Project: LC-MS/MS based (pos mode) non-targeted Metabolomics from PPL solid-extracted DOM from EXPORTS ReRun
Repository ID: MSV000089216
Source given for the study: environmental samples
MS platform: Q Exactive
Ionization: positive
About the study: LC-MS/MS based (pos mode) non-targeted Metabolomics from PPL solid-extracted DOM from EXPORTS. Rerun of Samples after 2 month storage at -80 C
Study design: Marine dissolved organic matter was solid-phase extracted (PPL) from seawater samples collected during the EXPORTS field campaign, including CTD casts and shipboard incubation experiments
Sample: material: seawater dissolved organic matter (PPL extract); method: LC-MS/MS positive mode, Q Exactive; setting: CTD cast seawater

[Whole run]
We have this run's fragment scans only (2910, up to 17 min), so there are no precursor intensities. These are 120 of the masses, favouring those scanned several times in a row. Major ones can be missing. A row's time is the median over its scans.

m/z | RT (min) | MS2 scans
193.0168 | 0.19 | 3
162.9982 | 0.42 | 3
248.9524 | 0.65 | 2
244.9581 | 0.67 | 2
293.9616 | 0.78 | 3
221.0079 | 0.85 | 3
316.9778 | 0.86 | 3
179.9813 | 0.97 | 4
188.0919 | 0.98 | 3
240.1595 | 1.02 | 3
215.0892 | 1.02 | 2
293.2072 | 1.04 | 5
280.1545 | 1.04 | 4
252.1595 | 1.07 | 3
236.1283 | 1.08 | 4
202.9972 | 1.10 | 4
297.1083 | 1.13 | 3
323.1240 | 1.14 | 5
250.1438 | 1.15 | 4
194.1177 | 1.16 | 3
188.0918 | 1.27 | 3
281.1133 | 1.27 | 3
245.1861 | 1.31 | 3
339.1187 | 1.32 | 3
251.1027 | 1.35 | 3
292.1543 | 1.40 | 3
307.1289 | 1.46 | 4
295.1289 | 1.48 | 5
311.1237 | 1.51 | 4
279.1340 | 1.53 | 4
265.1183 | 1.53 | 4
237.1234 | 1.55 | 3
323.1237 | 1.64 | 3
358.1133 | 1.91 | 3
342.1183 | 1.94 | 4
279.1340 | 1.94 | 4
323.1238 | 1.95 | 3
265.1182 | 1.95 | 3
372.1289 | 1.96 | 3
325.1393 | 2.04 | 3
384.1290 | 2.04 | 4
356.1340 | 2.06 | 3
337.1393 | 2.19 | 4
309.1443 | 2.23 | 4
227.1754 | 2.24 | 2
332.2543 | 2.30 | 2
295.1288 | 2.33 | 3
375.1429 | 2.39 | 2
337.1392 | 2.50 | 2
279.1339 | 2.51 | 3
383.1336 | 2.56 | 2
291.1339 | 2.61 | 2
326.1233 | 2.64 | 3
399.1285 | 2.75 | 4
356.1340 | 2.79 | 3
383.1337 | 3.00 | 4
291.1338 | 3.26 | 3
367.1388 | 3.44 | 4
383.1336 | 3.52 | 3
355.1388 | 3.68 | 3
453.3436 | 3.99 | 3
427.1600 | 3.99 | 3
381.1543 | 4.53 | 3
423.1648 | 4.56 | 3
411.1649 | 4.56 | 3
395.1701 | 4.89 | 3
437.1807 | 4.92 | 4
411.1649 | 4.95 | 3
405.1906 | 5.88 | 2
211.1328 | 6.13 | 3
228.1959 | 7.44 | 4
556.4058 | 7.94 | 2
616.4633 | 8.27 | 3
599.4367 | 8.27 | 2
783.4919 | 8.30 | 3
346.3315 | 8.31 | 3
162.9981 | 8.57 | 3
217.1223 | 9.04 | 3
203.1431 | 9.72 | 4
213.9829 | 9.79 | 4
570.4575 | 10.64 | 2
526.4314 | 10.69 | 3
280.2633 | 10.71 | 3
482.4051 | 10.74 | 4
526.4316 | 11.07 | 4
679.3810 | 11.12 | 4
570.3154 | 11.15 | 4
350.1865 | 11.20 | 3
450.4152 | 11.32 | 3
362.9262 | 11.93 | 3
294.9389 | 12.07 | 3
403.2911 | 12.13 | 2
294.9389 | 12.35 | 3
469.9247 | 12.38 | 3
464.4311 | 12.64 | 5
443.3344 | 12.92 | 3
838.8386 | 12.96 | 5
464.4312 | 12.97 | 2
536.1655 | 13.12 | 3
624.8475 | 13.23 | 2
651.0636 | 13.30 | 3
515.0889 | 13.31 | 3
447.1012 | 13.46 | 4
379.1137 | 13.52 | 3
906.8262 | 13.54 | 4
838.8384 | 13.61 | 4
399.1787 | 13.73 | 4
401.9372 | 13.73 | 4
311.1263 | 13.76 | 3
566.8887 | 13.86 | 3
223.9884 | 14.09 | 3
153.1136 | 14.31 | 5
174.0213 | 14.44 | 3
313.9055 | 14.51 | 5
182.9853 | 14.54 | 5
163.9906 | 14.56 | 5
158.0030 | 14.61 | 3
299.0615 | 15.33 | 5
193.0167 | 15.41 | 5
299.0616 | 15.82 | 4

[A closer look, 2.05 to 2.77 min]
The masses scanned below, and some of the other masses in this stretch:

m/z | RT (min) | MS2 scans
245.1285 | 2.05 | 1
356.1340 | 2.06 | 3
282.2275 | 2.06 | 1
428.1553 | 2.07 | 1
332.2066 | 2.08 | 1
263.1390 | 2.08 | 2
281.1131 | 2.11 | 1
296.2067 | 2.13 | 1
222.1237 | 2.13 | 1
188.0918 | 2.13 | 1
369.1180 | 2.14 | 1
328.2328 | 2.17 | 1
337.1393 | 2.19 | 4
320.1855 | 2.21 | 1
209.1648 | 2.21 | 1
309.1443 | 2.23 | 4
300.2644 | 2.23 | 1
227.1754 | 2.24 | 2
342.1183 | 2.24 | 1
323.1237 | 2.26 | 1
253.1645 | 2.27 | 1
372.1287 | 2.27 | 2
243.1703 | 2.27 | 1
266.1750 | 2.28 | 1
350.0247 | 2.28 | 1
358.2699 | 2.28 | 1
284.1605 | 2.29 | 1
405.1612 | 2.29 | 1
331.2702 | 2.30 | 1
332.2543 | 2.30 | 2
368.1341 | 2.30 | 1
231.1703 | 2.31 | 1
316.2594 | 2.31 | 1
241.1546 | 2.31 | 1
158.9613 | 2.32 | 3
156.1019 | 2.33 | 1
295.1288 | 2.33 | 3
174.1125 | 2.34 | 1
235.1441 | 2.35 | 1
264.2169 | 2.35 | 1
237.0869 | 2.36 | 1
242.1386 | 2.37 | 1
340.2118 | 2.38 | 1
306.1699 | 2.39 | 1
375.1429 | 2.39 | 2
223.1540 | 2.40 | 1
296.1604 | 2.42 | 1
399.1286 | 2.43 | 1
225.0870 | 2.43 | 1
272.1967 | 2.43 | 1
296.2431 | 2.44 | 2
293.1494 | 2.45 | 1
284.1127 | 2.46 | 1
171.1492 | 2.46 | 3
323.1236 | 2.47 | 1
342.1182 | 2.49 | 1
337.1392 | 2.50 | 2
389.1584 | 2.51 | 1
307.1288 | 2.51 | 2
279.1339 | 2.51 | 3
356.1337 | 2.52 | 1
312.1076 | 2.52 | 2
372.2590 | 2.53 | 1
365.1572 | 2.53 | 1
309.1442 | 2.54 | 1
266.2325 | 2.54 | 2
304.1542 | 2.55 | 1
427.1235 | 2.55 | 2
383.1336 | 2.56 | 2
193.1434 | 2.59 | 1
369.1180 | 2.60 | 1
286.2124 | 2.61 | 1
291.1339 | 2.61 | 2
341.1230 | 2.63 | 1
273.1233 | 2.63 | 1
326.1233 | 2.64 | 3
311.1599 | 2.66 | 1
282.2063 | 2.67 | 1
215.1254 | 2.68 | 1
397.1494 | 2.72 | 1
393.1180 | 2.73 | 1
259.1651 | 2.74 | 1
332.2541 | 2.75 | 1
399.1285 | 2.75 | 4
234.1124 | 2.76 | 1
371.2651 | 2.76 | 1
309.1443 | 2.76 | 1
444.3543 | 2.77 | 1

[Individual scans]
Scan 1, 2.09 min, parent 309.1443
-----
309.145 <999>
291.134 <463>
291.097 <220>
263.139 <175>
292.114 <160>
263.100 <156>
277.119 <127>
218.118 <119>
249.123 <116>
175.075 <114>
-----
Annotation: The ion is C15H21N2O5+. A better scan would help confirm this. Estimated probability 0.95.
Peak formulas, by exact mass: 218.118: C13H16NO2+ (C2H5NO3 lost); 263.139: C14H19N2O3+ (CH2O2 lost); 277.119: C14H17N2O4+ (CH4O lost); 291.134: C15H19N2O4+ (H2O lost); 309.145: C15H21N2O5+ (precursor)

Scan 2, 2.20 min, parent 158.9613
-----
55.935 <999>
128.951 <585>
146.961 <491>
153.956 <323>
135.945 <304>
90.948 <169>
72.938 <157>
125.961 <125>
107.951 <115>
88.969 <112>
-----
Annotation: Reads as salt cluster ion. Estimated probability 0.80.

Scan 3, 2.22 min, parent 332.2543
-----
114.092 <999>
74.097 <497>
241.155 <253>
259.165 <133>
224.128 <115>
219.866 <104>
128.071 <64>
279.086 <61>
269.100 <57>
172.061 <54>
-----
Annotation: Tentative composition C16H34N3O4+. Estimated probability 0.57.
Peak formulas, by exact mass: 74.097: C4H12N+; 114.092: C6H12NO+; 128.071: C6H10NO2+; 172.061: C7H10NO4+; 259.165: C12H23N2O4+ (C4H11N lost)

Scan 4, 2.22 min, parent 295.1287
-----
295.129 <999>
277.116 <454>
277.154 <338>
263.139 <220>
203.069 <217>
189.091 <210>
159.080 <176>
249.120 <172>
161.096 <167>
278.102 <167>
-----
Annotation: Tentative composition C14H19N2O5+. Estimated probability 0.66.
Peak formulas, by exact mass: 159.080: C11H11O+ (C3H8N2O4 lost); 161.096: C11H13O+ (C3H6N2O4 lost); 189.091: C12H13O2+ (C2H6N2O3 lost); 295.129: C14H19N2O5+ (precursor)

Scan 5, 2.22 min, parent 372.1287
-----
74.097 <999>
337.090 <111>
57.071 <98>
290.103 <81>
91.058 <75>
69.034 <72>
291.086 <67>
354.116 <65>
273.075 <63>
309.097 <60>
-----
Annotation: The ion is C16H22NO9+. A better scan would help confirm this. Estimated probability 0.92.
Peak formulas, by exact mass: 57.071: C4H9+; 69.034: C4H5O+; 74.097: C4H12N+; 290.103: C15H16NO5+; 291.086: C15H15O6+; 309.097: C15H17O7+ (CH5NO2 lost)

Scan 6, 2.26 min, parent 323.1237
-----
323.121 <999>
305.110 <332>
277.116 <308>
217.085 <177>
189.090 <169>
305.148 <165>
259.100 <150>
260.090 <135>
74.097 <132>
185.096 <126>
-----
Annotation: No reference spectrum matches. Formula: undetermined. By mass alone: 74.097 C4H12N+.

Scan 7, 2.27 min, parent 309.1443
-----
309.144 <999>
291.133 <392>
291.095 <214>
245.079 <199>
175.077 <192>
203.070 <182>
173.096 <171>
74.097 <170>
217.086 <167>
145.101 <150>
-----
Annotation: Tentative composition C15H21N2O5+. A better scan would help confirm this. Estimated probability 0.87.
Peak formulas, by exact mass: 74.097: C4H12N+; 145.101: C11H13+ (C4H8N2O5 lost); 173.096: C12H13O+ (C3H8N2O4 lost); 175.077: C11H11O2+ (C4H10N2O3 lost); 203.070: C12H11O3+ (C3H10N2O2 lost); 217.086: C13H13O3+ (C2H8N2O2 lost); 309.144: C15H21N2O5+ (precursor)

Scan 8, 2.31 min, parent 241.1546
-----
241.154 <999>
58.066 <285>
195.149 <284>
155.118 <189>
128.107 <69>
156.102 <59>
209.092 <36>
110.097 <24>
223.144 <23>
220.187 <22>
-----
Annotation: The ion is C12H21N2O3+. Estimated probability 0.99.
Peak formulas, by exact mass: 58.066: C3H8N+ (C9H13NO3 lost); 110.097: C7H12N+ (C5H9NO3 lost); 128.107: C7H14NO+ (C5H7NO2 lost); 155.118: C8H15N2O+ (C4H6O2 lost); 156.102: C8H14NO2+ (C4H7NO lost); 195.149: C11H19N2O+ (CH2O2 lost); 223.144: C12H19N2O2+ (H2O lost); 241.154: C12H21N2O3+ (precursor)

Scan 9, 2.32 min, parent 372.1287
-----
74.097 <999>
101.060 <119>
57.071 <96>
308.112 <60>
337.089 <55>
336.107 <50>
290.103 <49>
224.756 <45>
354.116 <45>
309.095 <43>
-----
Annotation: The ion is C16H22NO9+. A better scan would help confirm this. Estimated probability 0.93.
Peak formulas, by exact mass: 57.071: C4H9+; 74.097: C4H12N+; 101.060: C5H9O2+; 290.103: C15H16NO5+

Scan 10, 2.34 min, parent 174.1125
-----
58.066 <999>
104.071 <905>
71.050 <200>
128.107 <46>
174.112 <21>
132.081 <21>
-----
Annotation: C8H16NO3+; most likely C8H15NO3 as [M+H]+. No structure assigned. Estimated probability 0.99. Class: Carboxylic acids and derivatives.
Peak formulas, by exact mass: 58.066: C3H8N+ (C5H8O3 lost); 71.050: C4H7O+ (C4H9NO2 lost); 104.071: C4H10NO2+ (C4H6O lost); 128.107: C7H14NO+ (CH2O2 lost); 174.112: C8H16NO3+ (precursor)

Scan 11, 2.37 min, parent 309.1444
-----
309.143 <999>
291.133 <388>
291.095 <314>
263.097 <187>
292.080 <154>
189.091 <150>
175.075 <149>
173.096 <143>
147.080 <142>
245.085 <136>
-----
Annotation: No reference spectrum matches. Formula: undetermined.

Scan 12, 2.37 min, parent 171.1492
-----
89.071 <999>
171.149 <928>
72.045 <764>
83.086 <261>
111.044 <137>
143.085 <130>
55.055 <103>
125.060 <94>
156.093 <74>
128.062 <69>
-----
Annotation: [M+H]+ of C9H18N2O; best candidate, uncertain: 3-Cyclohexyl-1,1-dimethylurea, CN(C)C(=O)NC1CCCCC1. Estimated probability 0.51.
Peak formulas, by exact mass: 55.055: C4H7+ (C5H12N2O lost); 72.045: C3H6NO+ (C6H13N lost); 83.086: C6H11+ (C3H8N2O lost); 89.071: C3H9N2O+ (C6H10 lost); 171.149: C9H19N2O+ (precursor)
Candidates for C9H18N2O [M+H]+, with the chance of each: 3-Cyclohexyl-1,1-dimethylurea, CN(C)C(=O)NC1CCCCC1, p=51%; something else, p=49%

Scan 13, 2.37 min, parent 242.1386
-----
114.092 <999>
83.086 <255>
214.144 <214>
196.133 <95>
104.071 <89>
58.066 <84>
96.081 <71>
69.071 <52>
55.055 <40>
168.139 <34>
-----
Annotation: The ion is C12H20NO4+. Estimated probability 1.00.
Peak formulas, by exact mass: 55.055: C4H7+ (C8H13NO4 lost); 58.066: C3H8N+ (C9H12O4 lost); 69.071: C5H9+ (C7H11NO4 lost); 83.086: C6H11+ (C6H9NO4 lost); 96.081: C6H10N+ (C6H10O4 lost); 104.071: C4H10NO2+ (C8H10O2 lost); 114.092: C6H12NO+ (C6H8O3 lost); 196.133: C11H18NO2+ (CH2O2 lost); 214.144: C11H20NO3+ (CO lost)

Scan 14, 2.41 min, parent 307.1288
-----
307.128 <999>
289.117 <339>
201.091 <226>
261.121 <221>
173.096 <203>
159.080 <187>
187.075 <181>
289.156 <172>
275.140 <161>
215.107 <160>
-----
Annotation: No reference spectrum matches. Formula: undetermined.

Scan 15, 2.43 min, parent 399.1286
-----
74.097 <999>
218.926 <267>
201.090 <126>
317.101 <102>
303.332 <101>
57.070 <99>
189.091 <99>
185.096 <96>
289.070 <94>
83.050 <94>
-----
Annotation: The ion is C18H23O10+. A better scan would help confirm this. Much of the strong signal is not assigned to this ion.

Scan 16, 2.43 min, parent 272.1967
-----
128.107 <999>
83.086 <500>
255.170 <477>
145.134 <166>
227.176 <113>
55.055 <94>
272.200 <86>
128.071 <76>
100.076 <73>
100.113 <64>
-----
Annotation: The ion is C13H26N3O3+. Estimated probability 0.96.
Peak formulas, by exact mass: 55.055: C4H7+; 83.086: C6H11+ (C7H15N3O3 lost); 100.076: C5H10NO+ (C8H16N2O2 lost); 100.113: C6H14N+ (C7H12N2O3 lost); 128.071: C6H10NO2+ (C7H16N2O lost); 128.107: C7H14NO+ (C6H12N2O2 lost); 145.134: C7H17N2O+ (C6H9NO2 lost); 227.176: C12H23N2O2+ (CH3NO lost); 255.170: C13H23N2O3+ (NH3 lost); 272.200: C13H26N3O3+ (precursor)

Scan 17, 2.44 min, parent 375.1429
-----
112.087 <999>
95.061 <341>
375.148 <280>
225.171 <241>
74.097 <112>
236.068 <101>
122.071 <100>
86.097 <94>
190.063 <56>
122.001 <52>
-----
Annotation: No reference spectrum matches. Tentative formulas, best first: C15H24ClN4O5+ 0.09. By mass alone: 122.071 C6H8N3+, 112.087 C5H10N3+, 95.061 C5H7N2+, 86.097 C5H12N+, 74.097 C4H12N+.

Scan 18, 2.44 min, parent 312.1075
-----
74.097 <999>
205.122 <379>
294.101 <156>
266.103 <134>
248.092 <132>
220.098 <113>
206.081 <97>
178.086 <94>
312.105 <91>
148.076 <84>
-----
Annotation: C14H18NO7+; most likely C14H17NO7 as [M+H]+. No structure assigned. Estimated probability 0.81.
Peak formulas, by exact mass: 74.097: C4H12N+; 148.076: C9H10NO+ (C5H8O6 lost); 178.086: C10H12NO2+ (C4H6O5 lost); 205.122: C13H17O2+ (CHNO5 lost); 206.081: C11H12NO3+ (C3H6O4 lost); 220.098: C12H14NO3+ (C2H4O4 lost); 248.092: C13H14NO4+ (CH2O2 + H2O lost); 266.103: C13H16NO5+ (CH2O2 lost); 312.105: C14H18NO7+ (precursor)
Candidates for C14H17NO7 [M+H]+, with the chance of each: O=C(O)CCC(NC(Cc1ccc(O)cc1)C(=O)O)C(=O)O, p=28%; Dhurrin, N#CC(OC1OC(CO)C(O)C(O)C1O)c1ccc(O)cc1, p=6%; something else, p=66%

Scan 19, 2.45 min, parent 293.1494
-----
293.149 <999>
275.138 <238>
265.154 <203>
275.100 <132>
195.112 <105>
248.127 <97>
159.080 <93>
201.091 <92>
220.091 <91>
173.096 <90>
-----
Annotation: The ion is C15H21N2O4+. A better scan would help confirm this.

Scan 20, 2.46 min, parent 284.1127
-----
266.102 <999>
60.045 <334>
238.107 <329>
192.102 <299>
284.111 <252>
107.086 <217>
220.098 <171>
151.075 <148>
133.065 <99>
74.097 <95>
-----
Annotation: C13H18NO6+; most likely C13H17NO6 as [M+H]+. No structure assigned. Estimated probability 0.91.
Peak formulas, by exact mass: 60.045: C2H6NO+; 74.097: C4H12N+; 107.086: C8H11+ (C5H7NO6 lost); 133.065: C9H9O+ (C4H9NO5 lost); 151.075: C9H11O2+ (C4H7NO4 lost); 192.102: C11H14NO2+ (C2H4O4 lost); 220.098: C12H14NO3+ (CH2O2 + H2O lost); 238.107: C12H16NO4+ (CH2O2 lost); 266.102: C13H16NO5+ (H2O lost); 284.111: C13H18NO6+ (precursor)

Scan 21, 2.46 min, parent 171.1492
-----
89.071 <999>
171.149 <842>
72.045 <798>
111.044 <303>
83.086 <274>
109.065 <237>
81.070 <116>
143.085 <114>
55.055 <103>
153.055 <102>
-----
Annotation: Tentatively 3-Cyclohexyl-1,1-dimethylurea, CN(C)C(=O)NC1CCCCC1 or a related isomer (C9H18N2O, [M+H]+). Estimated probability 0.54.
Peak formulas, by exact mass: 55.055: C4H7+ (C5H12N2O lost); 72.045: C3H6NO+ (C6H13N lost); 81.070: C6H9+ (C3H10N2O lost); 83.086: C6H11+ (C3H8N2O lost); 89.071: C3H9N2O+ (C6H10 lost); 171.149: C9H19N2O+ (precursor)
Candidates for C9H18N2O [M+H]+, with the chance of each: 3-Cyclohexyl-1,1-dimethylurea, CN(C)C(=O)NC1CCCCC1, p=50%; something else, p=50%

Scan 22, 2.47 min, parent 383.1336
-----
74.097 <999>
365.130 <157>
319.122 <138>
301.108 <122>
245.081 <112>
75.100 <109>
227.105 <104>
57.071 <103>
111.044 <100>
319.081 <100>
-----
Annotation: C18H23O9+; most likely C18H22O9 as [M+H]+. No structure assigned. Much of the strong signal is not assigned to this ion.

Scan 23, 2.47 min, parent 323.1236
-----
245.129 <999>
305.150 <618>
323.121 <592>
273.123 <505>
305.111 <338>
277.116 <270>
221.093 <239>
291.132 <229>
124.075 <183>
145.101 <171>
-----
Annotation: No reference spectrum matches. Formula: undetermined. By mass alone: 145.101 C11H13+.

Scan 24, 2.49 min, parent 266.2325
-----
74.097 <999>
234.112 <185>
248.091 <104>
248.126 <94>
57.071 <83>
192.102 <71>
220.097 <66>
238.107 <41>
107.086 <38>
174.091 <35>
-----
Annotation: Tentative composition C13H32NO4+. This spectrum alone may not be enough to confirm it. Estimated probability 0.58.
Peak formulas, by exact mass: 57.071: C4H9+

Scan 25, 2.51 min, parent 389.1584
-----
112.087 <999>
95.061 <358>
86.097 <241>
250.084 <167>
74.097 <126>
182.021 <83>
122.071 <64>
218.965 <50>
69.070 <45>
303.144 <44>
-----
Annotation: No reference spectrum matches. Formula: undetermined. By mass alone: 122.071 C6H8N3+, 112.087 C5H10N3+, 95.061 C5H7N2+, 86.097 C5H12N+, 74.097 C4H12N+. Possible markers: 86.097 (leucine or isoleucine immonium).

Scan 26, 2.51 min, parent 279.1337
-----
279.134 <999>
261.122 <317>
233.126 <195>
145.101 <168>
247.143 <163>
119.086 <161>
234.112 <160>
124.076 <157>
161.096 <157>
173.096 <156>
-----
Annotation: Tentative composition C14H19N2O4+. A better scan would help confirm this. Estimated probability 0.79.
Peak formulas, by exact mass: 119.086: C9H11+ (C5H8N2O4 lost); 124.076: C7H10NO+ (C7H9NO3 lost); 145.101: C11H13+ (C3H6N2O4 lost); 161.096: C11H13O+ (C3H6N2O3 lost); 173.096: C12H13O+ (C2H6N2O3 lost); 234.112: C13H16NO3+ (CH3NO lost); 279.134: C14H19N2O4+ (precursor)

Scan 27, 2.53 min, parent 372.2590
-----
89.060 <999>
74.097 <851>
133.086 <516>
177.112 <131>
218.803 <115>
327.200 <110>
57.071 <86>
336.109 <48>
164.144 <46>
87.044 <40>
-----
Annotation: The ion is C16H38NO8+. A better scan would help confirm this. Estimated probability 0.95.
Peak formulas, by exact mass: 57.071: C4H9+; 87.044: C4H7O2+; 89.060: C4H9O2+; 133.086: C6H13O3+; 164.144: C11H18N+; 177.112: C8H17O4+

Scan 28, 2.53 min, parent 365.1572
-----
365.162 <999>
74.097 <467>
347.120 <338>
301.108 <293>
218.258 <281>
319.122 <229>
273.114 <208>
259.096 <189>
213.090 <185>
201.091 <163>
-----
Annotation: Probably not a sample metabolite as such: calcium adduct ion, CaC17H29N2O2S+. Estimated probability 0.69.

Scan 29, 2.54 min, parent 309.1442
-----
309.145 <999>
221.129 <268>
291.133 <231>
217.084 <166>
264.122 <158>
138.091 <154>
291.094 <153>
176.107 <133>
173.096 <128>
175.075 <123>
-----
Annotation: The ion is C15H21N2O5+. Estimated probability 0.99.
Peak formulas, by exact mass: 138.091: C8H12NO+ (C7H9NO4 lost); 173.096: C12H13O+ (C3H8N2O4 lost); 175.075: C11H11O2+ (C4H10N2O3 lost); 176.107: C11H14NO+ (C4H7NO4 lost); 221.129: C12H17N2O2+ (C3H4O3 lost); 309.145: C15H21N2O5+ (precursor)

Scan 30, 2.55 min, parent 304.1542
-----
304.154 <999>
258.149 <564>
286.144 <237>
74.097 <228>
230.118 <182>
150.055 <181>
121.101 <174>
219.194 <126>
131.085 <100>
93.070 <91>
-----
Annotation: C17H22NO4+; most likely C17H21NO4 as [M+H]+. No structure assigned. Estimated probability 0.95.
Peak formulas, by exact mass: 74.097: C4H12N+; 93.070: C7H9+; 121.101: C9H13+ (C8H9NO4 lost); 131.085: C10H11+ (C7H11NO4 lost); 150.055: C8H8NO2+ (C9H14O2 lost); 230.118: C14H16NO2+ (C3H6O2 lost); 258.149: C16H20NO2+ (CH2O2 lost); 286.144: C17H20NO3+ (H2O lost); 304.154: C17H22NO4+ (precursor)

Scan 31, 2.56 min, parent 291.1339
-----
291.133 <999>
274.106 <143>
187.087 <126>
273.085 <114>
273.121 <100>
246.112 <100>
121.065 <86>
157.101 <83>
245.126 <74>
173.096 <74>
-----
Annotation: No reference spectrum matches. Formula: undetermined. By mass alone: 157.101 C12H13+, 121.065 C8H9O+.

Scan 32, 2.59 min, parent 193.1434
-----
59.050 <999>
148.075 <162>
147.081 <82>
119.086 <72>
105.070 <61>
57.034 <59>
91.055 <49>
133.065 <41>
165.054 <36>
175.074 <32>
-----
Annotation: C9H21O4+; most likely C9H20O4 as [M+H]+. No structure assigned. Estimated probability 0.96.
Peak formulas, by exact mass: 57.034: C3H5O+; 59.050: C3H7O+ (C6H14O3 lost); 91.055: C7H7+; 105.070: C8H9+
Candidates for C9H20O4 [M+H]+, with the chance of each: 2-[2-(2-hydroxypropoxy)propoxy]propan-1-ol, CC(O)COC(C)COC(C)CO, p=33%; 3-[3-(3-hydroxypropoxy)propoxy]propan-1-ol, OCCCOCCCOCCCO, p=7%; something else, p=60%

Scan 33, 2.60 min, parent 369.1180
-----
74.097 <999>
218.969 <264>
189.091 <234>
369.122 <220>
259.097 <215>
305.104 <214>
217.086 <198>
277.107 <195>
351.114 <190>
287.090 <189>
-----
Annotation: Tentative composition C17H21O9+. A better scan would help confirm this. Estimated probability 0.82.
Peak formulas, by exact mass: 189.091: C12H13O2+ (C5H8O7 lost); 217.086: C13H13O3+ (C4H8O6 lost); 259.097: C15H15O4+ (C2H6O5 lost); 277.107: C15H17O5+ (C2H4O4 lost); 369.122: C17H21O9+ (precursor)

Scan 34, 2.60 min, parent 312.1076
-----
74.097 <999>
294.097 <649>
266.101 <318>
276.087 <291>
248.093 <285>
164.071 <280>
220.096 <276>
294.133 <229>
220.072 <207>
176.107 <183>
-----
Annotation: C14H18NO7+; most likely C14H17NO7 as [M+H]+. No structure assigned. Estimated probability 0.86.
Peak formulas, by exact mass: 74.097: C4H12N+; 164.071: C9H10NO2+ (C5H8O5 lost); 176.107: C11H14NO+ (C3H4O6 lost); 248.093: C13H14NO4+ (CH2O2 + H2O lost); 276.087: C14H14NO5+ (2 H2O lost); 294.097: C14H16NO6+ (H2O lost)

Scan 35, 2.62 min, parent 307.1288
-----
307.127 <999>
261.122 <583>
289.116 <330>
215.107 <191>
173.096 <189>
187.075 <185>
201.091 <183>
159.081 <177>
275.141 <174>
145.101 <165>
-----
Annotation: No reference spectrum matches. Formula: undetermined. By mass alone: 173.096 C12H13O+, 145.101 C11H13+.

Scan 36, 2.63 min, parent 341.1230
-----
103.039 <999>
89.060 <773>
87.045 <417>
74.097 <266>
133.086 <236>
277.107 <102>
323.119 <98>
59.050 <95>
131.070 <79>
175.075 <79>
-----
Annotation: C16H21O8+; most likely C16H20O8 as [M+H]+. No structure assigned. Estimated probability 0.87.
Peak formulas, by exact mass: 59.050: C3H7O+; 87.045: C4H7O2+; 89.060: C4H9O2+; 103.039: C4H7O3+; 131.070: C6H11O3+; 133.086: C6H13O3+; 175.075: C11H11O2+ (C5H10O6 lost); 277.107: C15H17O5+ (CH2O2 + H2O lost)

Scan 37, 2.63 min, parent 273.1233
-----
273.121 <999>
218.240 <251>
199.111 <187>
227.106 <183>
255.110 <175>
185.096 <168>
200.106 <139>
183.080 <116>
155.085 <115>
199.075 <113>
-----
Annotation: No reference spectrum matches. Formula: undetermined.

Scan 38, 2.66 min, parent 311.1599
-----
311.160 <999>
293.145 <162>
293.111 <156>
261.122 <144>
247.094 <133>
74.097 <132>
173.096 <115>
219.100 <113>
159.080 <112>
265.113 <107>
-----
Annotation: The ion is C15H23N2O5+. This ion alone may not settle the call. Estimated probability 0.96.
Peak formulas, by exact mass: 74.097: C4H12N+; 159.080: C11H11O+ (C4H12N2O4 lost); 173.096: C12H13O+ (C3H10N2O4 lost); 311.160: C15H23N2O5+ (precursor)

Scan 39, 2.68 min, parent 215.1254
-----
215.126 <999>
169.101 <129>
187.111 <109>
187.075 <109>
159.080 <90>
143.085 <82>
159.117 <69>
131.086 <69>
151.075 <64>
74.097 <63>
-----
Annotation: The ion is C9H20NaO4+. This ion alone may not settle the call.

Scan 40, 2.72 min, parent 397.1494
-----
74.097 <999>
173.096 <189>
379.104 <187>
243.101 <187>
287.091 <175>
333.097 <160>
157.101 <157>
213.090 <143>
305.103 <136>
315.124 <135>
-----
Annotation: Tentative composition C19H25O9+.

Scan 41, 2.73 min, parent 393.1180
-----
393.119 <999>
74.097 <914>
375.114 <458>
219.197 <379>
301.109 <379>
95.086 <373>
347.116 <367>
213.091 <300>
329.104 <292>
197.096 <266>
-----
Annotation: Tentative composition C19H21O9+. Estimated probability 0.64.
Peak formulas, by exact mass: 95.086: C7H11+; 197.096: C14H13O+ (C5H8O8 lost); 213.091: C14H13O2+ (C5H8O7 lost); 393.119: C19H21O9+ (precursor)

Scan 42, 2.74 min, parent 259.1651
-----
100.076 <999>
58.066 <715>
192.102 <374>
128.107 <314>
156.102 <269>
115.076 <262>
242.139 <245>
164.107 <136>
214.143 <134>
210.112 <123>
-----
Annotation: C12H23N2O4+; most likely C12H22N2O4 as [M+H]+. No structure assigned. Estimated probability 0.75.
Peak formulas, by exact mass: 58.066: C3H8N+; 100.076: C5H10NO+ (C7H13NO3 lost); 115.076: C6H11O2+ (C6H12N2O2 lost); 128.107: C7H14NO+ (C5H9NO3 lost); 156.102: C8H14NO2+ (C4H9NO2 lost); 164.107: C10H14NO+; 192.102: C11H14NO2+; 210.112: C11H16NO3+; 214.143: C11H20NO3+ (CH3NO lost); 242.139: C12H20NO4+ (NH3 lost)

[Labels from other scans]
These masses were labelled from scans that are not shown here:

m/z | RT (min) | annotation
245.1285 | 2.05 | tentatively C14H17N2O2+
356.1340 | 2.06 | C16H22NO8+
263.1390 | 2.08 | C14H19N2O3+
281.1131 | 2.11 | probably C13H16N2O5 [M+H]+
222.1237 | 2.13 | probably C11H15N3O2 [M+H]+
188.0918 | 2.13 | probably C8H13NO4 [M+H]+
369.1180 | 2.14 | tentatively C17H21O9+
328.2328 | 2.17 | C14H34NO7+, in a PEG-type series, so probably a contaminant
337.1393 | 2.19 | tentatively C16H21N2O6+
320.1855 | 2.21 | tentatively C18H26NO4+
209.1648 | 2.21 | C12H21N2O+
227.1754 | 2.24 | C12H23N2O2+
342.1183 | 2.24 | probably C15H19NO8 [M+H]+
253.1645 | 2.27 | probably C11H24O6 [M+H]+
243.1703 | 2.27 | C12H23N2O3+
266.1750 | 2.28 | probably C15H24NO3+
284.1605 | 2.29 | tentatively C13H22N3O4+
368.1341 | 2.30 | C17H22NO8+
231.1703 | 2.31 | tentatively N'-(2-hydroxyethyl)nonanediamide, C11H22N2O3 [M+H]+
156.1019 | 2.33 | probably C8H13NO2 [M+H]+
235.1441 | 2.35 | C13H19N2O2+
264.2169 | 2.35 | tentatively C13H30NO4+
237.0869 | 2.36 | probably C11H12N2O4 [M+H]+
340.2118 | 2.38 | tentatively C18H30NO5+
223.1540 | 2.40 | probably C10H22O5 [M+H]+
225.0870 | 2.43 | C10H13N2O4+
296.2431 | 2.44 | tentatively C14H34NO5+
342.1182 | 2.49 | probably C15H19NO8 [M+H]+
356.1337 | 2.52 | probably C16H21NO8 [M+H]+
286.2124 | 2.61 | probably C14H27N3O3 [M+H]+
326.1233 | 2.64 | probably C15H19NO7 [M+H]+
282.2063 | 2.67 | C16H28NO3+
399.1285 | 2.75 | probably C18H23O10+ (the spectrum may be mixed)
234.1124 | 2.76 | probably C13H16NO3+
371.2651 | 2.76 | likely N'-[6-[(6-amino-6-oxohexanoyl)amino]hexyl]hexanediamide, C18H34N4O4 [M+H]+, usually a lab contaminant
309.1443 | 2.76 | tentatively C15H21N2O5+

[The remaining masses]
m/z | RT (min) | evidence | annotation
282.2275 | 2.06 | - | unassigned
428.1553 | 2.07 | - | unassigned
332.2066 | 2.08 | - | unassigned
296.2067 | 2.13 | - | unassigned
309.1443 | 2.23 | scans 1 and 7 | probably C15H21N2O5+
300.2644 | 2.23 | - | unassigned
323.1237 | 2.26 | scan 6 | unassigned
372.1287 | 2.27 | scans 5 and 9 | probably C16H22NO9+
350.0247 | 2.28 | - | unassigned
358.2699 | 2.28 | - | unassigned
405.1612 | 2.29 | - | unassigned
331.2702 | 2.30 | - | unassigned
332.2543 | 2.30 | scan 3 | tentatively C16H34N3O4+
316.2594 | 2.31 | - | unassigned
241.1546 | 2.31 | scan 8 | C12H21N2O3+
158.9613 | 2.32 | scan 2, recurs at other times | probably a salt cluster ion (perhaps background, or a peak's tail)
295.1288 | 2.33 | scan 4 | tentatively C14H19N2O5+
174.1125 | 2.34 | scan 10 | probably C8H15NO3 [M+H]+
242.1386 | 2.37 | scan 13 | C12H20NO4+
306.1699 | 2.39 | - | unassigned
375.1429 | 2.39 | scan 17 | unassigned
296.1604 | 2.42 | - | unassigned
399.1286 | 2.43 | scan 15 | probably C18H23O10+ (the spectrum may be mixed)
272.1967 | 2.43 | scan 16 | C13H26N3O3+
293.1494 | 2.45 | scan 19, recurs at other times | probably C15H21N2O4+ (perhaps background, or a peak's tail)
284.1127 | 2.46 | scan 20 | probably C13H17NO6 [M+H]+
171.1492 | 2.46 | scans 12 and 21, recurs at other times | tentatively 3-Cyclohexyl-1,1-dimethylurea, C9H18N2O [M+H]+ (perhaps background, or a peak's tail)
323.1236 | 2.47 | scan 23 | unassigned
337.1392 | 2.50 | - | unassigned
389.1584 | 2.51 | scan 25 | unassigned
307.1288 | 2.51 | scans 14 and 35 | unassigned
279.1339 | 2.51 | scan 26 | tentatively C14H19N2O4+
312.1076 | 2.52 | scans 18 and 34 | probably C14H17NO7 [M+H]+
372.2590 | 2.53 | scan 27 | probably C16H38NO8+, in a PEG-type series, so probably a contaminant
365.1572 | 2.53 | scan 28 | probably a calcium adduct ion
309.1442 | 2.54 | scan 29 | C15H21N2O5+
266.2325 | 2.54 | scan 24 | tentatively C13H32NO4+
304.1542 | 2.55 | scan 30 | probably C17H21NO4 [M+H]+
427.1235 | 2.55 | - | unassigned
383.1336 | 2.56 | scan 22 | probably C18H22O9 [M+H]+ (the spectrum may be mixed)
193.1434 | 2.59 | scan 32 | probably C9H20O4 [M+H]+
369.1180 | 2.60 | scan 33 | tentatively C17H21O9+
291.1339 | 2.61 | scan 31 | unassigned
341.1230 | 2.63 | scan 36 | probably C16H20O8 [M+H]+
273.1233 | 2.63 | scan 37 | unassigned
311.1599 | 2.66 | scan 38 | probably C15H23N2O5+
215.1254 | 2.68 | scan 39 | probably C9H20NaO4+
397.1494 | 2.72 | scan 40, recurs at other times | tentatively C19H25O9+ (perhaps background, or a peak's tail)
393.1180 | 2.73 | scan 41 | tentatively C19H21O9+
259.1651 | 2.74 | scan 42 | probably C12H22N2O4 [M+H]+
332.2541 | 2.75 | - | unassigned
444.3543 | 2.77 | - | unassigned